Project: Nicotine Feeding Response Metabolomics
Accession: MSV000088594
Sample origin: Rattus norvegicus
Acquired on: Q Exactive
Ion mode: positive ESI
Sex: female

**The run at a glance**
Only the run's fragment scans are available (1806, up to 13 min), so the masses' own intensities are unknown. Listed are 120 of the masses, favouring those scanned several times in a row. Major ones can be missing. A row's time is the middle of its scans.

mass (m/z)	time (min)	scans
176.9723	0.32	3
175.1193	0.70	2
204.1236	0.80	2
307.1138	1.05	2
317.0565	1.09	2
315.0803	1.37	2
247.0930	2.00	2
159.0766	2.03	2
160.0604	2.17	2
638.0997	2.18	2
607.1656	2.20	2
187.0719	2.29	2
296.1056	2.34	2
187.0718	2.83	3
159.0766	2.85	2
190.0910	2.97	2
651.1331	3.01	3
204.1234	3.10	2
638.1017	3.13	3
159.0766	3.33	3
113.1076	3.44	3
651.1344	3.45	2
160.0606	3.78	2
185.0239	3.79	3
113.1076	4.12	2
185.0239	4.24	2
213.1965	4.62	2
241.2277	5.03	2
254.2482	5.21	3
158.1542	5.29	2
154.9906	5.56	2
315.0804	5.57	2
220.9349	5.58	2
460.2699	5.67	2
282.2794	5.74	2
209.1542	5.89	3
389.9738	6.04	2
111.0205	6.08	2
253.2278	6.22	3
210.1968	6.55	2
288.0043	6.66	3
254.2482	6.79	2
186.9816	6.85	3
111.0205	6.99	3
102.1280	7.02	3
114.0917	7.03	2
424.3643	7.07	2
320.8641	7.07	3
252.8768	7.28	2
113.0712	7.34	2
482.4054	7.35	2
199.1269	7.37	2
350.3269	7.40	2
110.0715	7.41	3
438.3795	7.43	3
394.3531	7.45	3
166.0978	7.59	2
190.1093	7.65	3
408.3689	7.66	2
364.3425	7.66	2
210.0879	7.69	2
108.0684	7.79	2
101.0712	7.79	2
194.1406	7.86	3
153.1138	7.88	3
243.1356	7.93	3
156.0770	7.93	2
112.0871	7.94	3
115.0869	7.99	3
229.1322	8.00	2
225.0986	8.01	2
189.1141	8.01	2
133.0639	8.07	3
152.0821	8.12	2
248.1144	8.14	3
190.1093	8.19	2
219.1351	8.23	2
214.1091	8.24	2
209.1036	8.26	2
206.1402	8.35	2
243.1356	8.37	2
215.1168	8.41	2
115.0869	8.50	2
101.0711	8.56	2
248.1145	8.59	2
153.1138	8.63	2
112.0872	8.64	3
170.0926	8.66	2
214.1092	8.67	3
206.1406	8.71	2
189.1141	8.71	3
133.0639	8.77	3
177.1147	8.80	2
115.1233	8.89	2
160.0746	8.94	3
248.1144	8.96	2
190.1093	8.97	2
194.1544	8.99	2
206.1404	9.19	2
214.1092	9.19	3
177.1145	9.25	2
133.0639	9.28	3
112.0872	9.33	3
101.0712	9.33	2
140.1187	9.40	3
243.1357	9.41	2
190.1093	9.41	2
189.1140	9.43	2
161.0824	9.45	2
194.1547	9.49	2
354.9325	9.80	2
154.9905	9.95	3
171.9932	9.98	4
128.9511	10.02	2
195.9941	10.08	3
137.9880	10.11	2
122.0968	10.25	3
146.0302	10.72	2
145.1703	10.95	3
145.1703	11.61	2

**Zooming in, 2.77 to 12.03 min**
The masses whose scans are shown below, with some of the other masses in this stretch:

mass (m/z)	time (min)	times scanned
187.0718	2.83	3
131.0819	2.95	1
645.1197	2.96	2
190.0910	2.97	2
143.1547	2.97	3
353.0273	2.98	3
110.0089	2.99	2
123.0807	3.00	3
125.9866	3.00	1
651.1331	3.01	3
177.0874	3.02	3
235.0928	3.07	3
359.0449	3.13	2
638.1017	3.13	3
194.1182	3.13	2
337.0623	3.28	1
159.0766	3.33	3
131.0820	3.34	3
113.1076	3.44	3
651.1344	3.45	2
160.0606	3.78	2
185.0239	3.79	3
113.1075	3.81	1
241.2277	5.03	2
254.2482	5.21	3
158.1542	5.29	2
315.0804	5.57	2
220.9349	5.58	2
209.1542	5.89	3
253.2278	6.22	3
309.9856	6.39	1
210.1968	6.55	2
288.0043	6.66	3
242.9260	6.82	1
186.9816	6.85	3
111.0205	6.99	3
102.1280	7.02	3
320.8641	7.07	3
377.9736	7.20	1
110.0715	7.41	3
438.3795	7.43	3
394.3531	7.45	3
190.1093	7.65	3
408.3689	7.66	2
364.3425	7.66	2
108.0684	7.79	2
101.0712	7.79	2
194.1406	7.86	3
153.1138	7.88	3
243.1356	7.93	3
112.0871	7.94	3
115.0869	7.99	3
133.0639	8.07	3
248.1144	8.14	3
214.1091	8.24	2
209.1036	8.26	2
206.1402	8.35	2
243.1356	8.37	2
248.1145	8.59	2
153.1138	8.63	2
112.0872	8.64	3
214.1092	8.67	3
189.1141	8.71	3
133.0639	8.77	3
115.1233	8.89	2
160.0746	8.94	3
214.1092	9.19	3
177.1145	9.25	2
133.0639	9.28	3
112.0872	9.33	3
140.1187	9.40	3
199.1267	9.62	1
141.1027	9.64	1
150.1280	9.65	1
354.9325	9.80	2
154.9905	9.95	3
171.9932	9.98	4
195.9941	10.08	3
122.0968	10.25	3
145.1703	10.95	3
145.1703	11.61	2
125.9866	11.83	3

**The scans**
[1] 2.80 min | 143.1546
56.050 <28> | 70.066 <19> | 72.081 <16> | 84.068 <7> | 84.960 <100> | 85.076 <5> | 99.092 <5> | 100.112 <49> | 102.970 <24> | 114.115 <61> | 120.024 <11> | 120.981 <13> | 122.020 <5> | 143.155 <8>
C8H19N2+; most likely C8H18N2 as [M+H]+. No structure assigned. (p = 0.72)

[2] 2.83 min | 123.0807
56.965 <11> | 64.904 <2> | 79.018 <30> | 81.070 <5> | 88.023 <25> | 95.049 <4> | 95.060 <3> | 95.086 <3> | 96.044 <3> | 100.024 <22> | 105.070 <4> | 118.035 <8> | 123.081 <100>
Mass differences fit H2O to 105.070, CO to 95.086, C2H4 to 95.049, C2H2O to 81.070. C8H11O+; most likely C8H10O as [M+H]+. No structure assigned.

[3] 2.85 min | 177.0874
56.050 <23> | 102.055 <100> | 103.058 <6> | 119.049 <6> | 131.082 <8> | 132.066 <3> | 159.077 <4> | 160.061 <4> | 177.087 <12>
Mass differences fit C2H5NO2 to 102.055. [M+H]+ of C6H12N2O4, probably Ethylenediaminediacetic acid, O=C(O)CNCCNCC(=O)O. (p = 0.72). Likely class: Carboxylic acids and derivatives.
Candidates for C6H12N2O4 [M+H]+, with the chance of each: 0.72 Ethylenediaminediacetic acid, O=C(O)CNCCNCC(=O)O; 0.11 2-[2-aminoethyl(carboxymethyl)amino]acetic acid, NCCN(CC(=O)O)CC(=O)O; 0.17 none of these

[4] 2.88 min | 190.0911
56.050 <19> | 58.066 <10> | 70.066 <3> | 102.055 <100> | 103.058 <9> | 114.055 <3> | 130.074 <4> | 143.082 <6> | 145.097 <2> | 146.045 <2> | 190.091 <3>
[M+H]+ of C7H12N2O4; best candidate, uncertain: 2-[3-(carboxymethyl)imidazolidin-1-yl]acetic acid, O=C(O)CN1CCN(CC(=O)O)C1. (p = 0.50) Likely class: Carboxylic acids and derivatives. What was isolated is the M+1 isotope of that ion.

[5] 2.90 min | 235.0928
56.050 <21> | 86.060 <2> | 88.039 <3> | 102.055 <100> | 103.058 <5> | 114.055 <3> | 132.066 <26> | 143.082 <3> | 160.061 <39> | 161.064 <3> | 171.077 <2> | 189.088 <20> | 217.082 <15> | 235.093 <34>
Mass differences fit H2O to 217.082, CH2O2 to 189.088, C2H5NO2 to 160.061. [M+H]+ of C8H14N2O6, probably Ethylenediaminetriacetic acid, O=C(O)CNCCN(CC(=O)O)CC(=O)O. (p = 0.71). Likely class: Carboxylic acids and derivatives.
Candidates for C8H14N2O6 [M+H]+, with the chance of each: 0.71 Ethylenediaminetriacetic acid, O=C(O)CNCCN(CC(=O)O)CC(=O)O; 0.29 none of these

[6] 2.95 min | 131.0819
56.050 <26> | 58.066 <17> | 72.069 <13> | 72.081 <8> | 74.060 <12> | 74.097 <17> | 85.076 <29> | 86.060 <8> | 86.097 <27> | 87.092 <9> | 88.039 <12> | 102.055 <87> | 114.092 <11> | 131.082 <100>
Mass differences fit CO2 to 87.092, CH2O2 to 85.076, C2H5NO2 to 56.050. C5H11N2O2+; most likely C5H10N2O2 as [M+H]+. No structure assigned. (p = 0.88).
Candidates for C5H10N2O2 [M+H]+, with the chance of each: 0.26 2-imidazolidin-1-ylacetic acid, O=C(O)CN1CCNC1; 0.74 none of these

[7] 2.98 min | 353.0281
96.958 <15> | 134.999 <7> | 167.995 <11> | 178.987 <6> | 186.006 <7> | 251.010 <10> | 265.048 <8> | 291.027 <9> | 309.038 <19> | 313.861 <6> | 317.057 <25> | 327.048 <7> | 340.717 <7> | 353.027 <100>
Mass differences fit CO2 to 309.038. No formula scored well. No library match.

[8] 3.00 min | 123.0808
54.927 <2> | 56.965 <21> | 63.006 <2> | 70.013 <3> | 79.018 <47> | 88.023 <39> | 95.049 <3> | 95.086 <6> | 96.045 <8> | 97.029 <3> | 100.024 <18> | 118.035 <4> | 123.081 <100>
Mass differences fit CO to 95.086. C8H11O+; most likely C8H10O as [M+H]+. No structure assigned.

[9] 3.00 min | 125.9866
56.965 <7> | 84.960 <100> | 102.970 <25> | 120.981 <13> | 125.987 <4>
Likely calcium adduct ion: CaC3H4NO2+. (p = 0.65)

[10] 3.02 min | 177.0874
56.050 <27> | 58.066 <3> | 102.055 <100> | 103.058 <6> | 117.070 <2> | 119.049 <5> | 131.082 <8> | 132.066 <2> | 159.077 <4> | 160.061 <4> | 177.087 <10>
Mass differences fit C2H5NO2 to 102.055. [M+H]+ of C6H12N2O4, probably Ethylenediaminediacetic acid, O=C(O)CNCCNCC(=O)O. (p = 0.72). Likely class: Carboxylic acids and derivatives.
Candidates for C6H12N2O4 [M+H]+, with the chance of each: 0.72 Ethylenediaminediacetic acid, O=C(O)CNCCNCC(=O)O; 0.11 2-[2-aminoethyl(carboxymethyl)amino]acetic acid, NCCN(CC(=O)O)CC(=O)O; 0.17 none of these

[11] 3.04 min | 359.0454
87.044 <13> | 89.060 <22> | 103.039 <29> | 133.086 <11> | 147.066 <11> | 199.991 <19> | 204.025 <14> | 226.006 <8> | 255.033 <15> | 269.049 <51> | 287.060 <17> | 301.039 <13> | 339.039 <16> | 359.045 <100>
Mass differences fit HF to 339.039. Low-mass fragments fit 147.066 C6H11O4+, 133.086 C6H13O3+, 103.039 C4H7O3+, 89.060 C4H9O2+, 87.044 C4H7O2+. No formula scored well. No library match.

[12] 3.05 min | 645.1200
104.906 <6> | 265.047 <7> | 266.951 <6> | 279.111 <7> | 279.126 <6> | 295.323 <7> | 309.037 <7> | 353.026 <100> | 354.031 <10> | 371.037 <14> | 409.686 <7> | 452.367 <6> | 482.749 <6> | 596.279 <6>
Tentative formulas, best first: C20H31N4O16P2+ 0.10. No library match.

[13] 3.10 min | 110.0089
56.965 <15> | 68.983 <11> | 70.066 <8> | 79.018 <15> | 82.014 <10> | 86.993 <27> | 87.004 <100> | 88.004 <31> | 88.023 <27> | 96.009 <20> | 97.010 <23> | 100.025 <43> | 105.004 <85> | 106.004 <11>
Likely magnesium adduct ion: MgC3H4NO2+. (p = 0.96)

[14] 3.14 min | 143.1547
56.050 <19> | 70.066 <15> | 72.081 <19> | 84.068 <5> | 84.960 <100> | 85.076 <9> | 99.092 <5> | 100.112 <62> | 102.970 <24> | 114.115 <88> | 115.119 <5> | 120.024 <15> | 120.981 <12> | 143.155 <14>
C8H19N2+; most likely C8H18N2 as [M+H]+. No structure assigned. (p = 0.73)

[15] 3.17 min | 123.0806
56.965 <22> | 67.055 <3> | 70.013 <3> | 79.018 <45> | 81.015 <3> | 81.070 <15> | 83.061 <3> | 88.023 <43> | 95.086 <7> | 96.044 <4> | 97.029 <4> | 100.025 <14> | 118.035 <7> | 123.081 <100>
Mass differences fit CO to 95.086, C2H2O to 81.070. C8H11O+; most likely C8H10O as [M+H]+. No structure assigned.

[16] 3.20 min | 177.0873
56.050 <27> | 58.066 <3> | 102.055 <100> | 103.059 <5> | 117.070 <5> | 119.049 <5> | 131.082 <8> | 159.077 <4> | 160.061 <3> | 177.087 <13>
Mass differences fit C2H5NO2 to 102.055. [M+H]+ of C6H12N2O4, probably Ethylenediaminediacetic acid, O=C(O)CNCCNCC(=O)O. (p = 0.72). Likely class: Carboxylic acids and derivatives.
Candidates for C6H12N2O4 [M+H]+, with the chance of each: 0.72 Ethylenediaminediacetic acid, O=C(O)CNCCNCC(=O)O; 0.11 2-[2-aminoethyl(carboxymethyl)amino]acetic acid, NCCN(CC(=O)O)CC(=O)O; 0.17 none of these

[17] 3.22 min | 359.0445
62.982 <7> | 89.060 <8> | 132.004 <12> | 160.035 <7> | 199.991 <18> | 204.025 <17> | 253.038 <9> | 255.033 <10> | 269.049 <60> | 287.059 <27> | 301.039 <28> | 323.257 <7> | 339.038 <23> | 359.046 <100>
Mass differences fit HF to 339.038. Low-mass fragments fit 89.060 C4H9O2+. No formula scored well. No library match.

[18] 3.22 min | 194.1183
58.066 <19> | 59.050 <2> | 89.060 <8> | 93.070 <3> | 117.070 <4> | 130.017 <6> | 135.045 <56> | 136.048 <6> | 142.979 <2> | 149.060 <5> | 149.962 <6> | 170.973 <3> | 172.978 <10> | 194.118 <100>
Mass differences fit C3H9N to 135.045. Ion formula probably C11H16NO2+. (p = 0.66).
Candidates for C11H16NO2 [M]+, with the chance of each: 0.47 (3-carboxyphenyl)methyl-trimethylazanium, C[N+](C)(C)Cc1cccc(C(=O)O)c1; 0.05 (4-carboxyphenyl)methyl-trimethylazanium, C[N+](C)(C)Cc1ccc(C(=O)O)cc1; 0.48 none of these

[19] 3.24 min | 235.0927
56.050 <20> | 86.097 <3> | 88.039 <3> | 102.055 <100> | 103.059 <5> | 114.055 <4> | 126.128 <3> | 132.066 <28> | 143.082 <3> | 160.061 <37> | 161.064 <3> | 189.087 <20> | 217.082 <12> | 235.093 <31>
Mass differences fit H2O to 217.082, CH2O2 to 189.087, C2H5NO2 to 160.061. [M+H]+ of C8H14N2O6, probably Ethylenediaminetriacetic acid, O=C(O)CNCCN(CC(=O)O)CC(=O)O. (p = 0.71). Likely class: Carboxylic acids and derivatives.
Candidates for C8H14N2O6 [M+H]+, with the chance of each: 0.71 Ethylenediaminetriacetic acid, O=C(O)CNCCN(CC(=O)O)CC(=O)O; 0.29 none of these

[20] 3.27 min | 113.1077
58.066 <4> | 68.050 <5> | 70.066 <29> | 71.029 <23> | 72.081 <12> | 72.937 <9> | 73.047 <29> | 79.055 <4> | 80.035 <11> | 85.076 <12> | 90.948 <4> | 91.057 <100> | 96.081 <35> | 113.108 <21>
Mass differences fit NH3 to 96.081, C2H4 to 85.076. C6H13N2+; most likely C6H12N2 as [M+H]+. No structure assigned. Some main peaks are unassigned, so the spectrum may be mixed.

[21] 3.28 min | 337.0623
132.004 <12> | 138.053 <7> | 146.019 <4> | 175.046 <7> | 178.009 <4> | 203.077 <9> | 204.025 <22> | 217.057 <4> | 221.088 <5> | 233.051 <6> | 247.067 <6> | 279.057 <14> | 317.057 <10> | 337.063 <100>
Mass differences fit HF to 317.057. No formula scored well. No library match.

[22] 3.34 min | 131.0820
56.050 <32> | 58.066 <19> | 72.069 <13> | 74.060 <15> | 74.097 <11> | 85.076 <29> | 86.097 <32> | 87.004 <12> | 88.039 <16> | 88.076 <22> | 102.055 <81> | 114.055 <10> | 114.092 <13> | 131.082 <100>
Mass differences fit NH3 to 114.055, HNCO to 88.076, CH2O2 to 85.076, C2H5NO2 to 56.050. C5H11N2O2+; most likely C5H10N2O2 as [M+H]+. No structure assigned. (p = 0.88).
Candidates for C5H10N2O2 [M+H]+, with the chance of each: 0.26 2-imidazolidin-1-ylacetic acid, O=C(O)CN1CCNC1; 0.74 none of these

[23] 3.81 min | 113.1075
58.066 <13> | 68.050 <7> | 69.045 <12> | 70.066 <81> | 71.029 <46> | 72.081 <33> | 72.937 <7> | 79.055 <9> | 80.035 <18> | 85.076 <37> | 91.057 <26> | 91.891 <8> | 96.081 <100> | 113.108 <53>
Composition C6H13N2+; not identified further. (p = 1.00)

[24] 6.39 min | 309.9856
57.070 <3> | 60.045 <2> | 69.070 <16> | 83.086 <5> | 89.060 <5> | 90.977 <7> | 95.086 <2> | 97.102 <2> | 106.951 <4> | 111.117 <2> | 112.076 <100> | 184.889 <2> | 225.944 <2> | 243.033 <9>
Low-mass fragments fit 69.070 C5H9+. Tentative formulas, best first: C6H11NNaO8P2+ 0.21. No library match.

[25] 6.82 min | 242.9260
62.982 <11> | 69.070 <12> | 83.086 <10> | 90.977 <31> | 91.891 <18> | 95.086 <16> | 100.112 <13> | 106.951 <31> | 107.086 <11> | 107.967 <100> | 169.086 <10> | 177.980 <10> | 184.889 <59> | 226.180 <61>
Likely inorganic or metal-containing ion. (p = 0.80)

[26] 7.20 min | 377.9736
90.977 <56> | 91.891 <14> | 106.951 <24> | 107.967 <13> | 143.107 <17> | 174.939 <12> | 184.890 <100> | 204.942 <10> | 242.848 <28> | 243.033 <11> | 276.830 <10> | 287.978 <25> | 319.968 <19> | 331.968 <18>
Likely inorganic or metal-containing ion. (p = 0.65)

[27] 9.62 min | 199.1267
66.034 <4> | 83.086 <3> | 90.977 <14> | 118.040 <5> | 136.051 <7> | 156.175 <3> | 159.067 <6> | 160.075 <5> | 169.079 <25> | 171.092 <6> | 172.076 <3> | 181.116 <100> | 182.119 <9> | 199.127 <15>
Mass differences fit H2O to 181.116. No formula scored well. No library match.

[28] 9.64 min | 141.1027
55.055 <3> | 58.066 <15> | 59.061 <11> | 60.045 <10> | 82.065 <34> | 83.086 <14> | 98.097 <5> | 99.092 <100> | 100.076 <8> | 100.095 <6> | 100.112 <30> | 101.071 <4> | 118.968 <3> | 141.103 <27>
Mass differences fit C2H2O to 99.092. C7H13N2O+; most likely C7H12N2O as [M+H]+. No structure assigned. (p = 0.84)

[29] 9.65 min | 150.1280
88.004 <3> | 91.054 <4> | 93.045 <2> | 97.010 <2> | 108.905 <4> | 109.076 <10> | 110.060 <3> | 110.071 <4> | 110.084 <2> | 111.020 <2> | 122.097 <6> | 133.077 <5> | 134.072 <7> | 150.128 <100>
Mass differences fit C2H4 to 122.097, C3H9N to 91.054. Ion formula probably C10H16N+.

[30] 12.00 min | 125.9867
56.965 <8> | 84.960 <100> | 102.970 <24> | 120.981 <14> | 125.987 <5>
Likely calcium adduct ion: CaC3H4NO2+. (p = 0.65)

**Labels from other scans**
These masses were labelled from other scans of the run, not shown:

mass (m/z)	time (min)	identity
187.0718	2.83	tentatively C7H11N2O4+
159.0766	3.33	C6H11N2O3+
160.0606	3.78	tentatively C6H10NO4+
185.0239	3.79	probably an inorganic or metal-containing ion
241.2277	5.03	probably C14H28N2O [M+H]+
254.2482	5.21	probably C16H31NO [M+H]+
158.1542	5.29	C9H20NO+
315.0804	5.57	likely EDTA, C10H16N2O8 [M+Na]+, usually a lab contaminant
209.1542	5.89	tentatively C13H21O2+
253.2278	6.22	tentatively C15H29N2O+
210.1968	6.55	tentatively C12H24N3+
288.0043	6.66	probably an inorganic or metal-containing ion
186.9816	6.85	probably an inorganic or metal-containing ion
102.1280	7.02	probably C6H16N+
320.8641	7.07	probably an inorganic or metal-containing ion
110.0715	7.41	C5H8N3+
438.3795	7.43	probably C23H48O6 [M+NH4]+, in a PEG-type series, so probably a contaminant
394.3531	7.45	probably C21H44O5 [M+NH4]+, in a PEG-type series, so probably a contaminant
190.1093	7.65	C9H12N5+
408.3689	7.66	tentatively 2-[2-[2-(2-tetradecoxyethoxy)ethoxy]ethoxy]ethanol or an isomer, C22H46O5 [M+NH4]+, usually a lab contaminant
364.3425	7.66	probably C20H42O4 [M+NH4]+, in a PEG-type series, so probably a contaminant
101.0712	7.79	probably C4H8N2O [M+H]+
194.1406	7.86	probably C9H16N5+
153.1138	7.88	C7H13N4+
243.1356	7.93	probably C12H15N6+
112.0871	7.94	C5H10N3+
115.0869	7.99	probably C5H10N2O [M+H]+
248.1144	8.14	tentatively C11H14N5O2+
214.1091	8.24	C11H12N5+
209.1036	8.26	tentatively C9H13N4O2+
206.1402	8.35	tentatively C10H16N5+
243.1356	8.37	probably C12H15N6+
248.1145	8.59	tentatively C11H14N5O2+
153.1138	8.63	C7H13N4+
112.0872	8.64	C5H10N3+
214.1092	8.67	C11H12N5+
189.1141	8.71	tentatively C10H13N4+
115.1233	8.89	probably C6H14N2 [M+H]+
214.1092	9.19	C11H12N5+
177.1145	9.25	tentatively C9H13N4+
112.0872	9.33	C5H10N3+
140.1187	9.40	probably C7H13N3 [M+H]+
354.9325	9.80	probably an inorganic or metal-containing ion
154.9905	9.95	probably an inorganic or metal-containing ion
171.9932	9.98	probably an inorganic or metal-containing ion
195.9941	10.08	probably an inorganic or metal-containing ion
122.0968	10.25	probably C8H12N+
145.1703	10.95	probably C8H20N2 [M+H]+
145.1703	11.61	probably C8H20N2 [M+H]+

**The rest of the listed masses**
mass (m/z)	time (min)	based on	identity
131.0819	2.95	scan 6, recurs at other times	probably C5H10N2O2 [M+H]+ (perhaps background, or a peak's tail)
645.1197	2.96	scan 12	unlabelled
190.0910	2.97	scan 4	perhaps an isotope peak of C7H13N2O4+
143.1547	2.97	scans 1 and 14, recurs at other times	probably C8H18N2 [M+H]+ (perhaps background, or a peak's tail)
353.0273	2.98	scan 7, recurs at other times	unlabelled (perhaps background, or a peak's tail)
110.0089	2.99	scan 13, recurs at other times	probably a magnesium adduct ion (perhaps background, or a peak's tail)
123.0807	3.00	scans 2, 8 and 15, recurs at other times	probably C8H10O [M+H]+ (perhaps background, or a peak's tail)
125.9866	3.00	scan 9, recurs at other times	probably a calcium adduct ion (perhaps background, or a peak's tail)
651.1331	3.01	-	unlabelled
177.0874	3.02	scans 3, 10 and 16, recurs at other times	likely Ethylenediaminediacetic acid, C6H12N2O4 [M+H]+ (perhaps background, or a peak's tail)
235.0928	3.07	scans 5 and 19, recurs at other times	likely Ethylenediaminetriacetic acid, C8H14N2O6 [M+H]+ (perhaps background, or a peak's tail)
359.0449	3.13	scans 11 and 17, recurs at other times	unlabelled (perhaps background, or a peak's tail)
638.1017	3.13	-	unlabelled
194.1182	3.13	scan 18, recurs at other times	tentatively C11H16NO2+ (perhaps background, or a peak's tail)
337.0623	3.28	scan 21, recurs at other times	unlabelled (perhaps background, or a peak's tail)
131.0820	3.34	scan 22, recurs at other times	probably C5H10N2O2 [M+H]+ (perhaps background, or a peak's tail)
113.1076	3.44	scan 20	probably C6H12N2 [M+H]+ (the spectrum may be mixed)
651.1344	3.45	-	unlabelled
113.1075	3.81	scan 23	C6H13N2+
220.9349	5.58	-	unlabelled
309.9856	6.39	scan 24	unlabelled
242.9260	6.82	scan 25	probably an inorganic or metal-containing ion
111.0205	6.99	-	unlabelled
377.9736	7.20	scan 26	probably an inorganic or metal-containing ion
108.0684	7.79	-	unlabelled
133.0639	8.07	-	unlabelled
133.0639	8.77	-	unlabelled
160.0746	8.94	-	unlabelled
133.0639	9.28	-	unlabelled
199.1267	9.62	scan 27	unlabelled
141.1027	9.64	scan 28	probably C7H12N2O [M+H]+
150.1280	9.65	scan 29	tentatively C10H16N+
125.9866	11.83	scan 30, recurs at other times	probably a calcium adduct ion (perhaps background, or a peak's tail)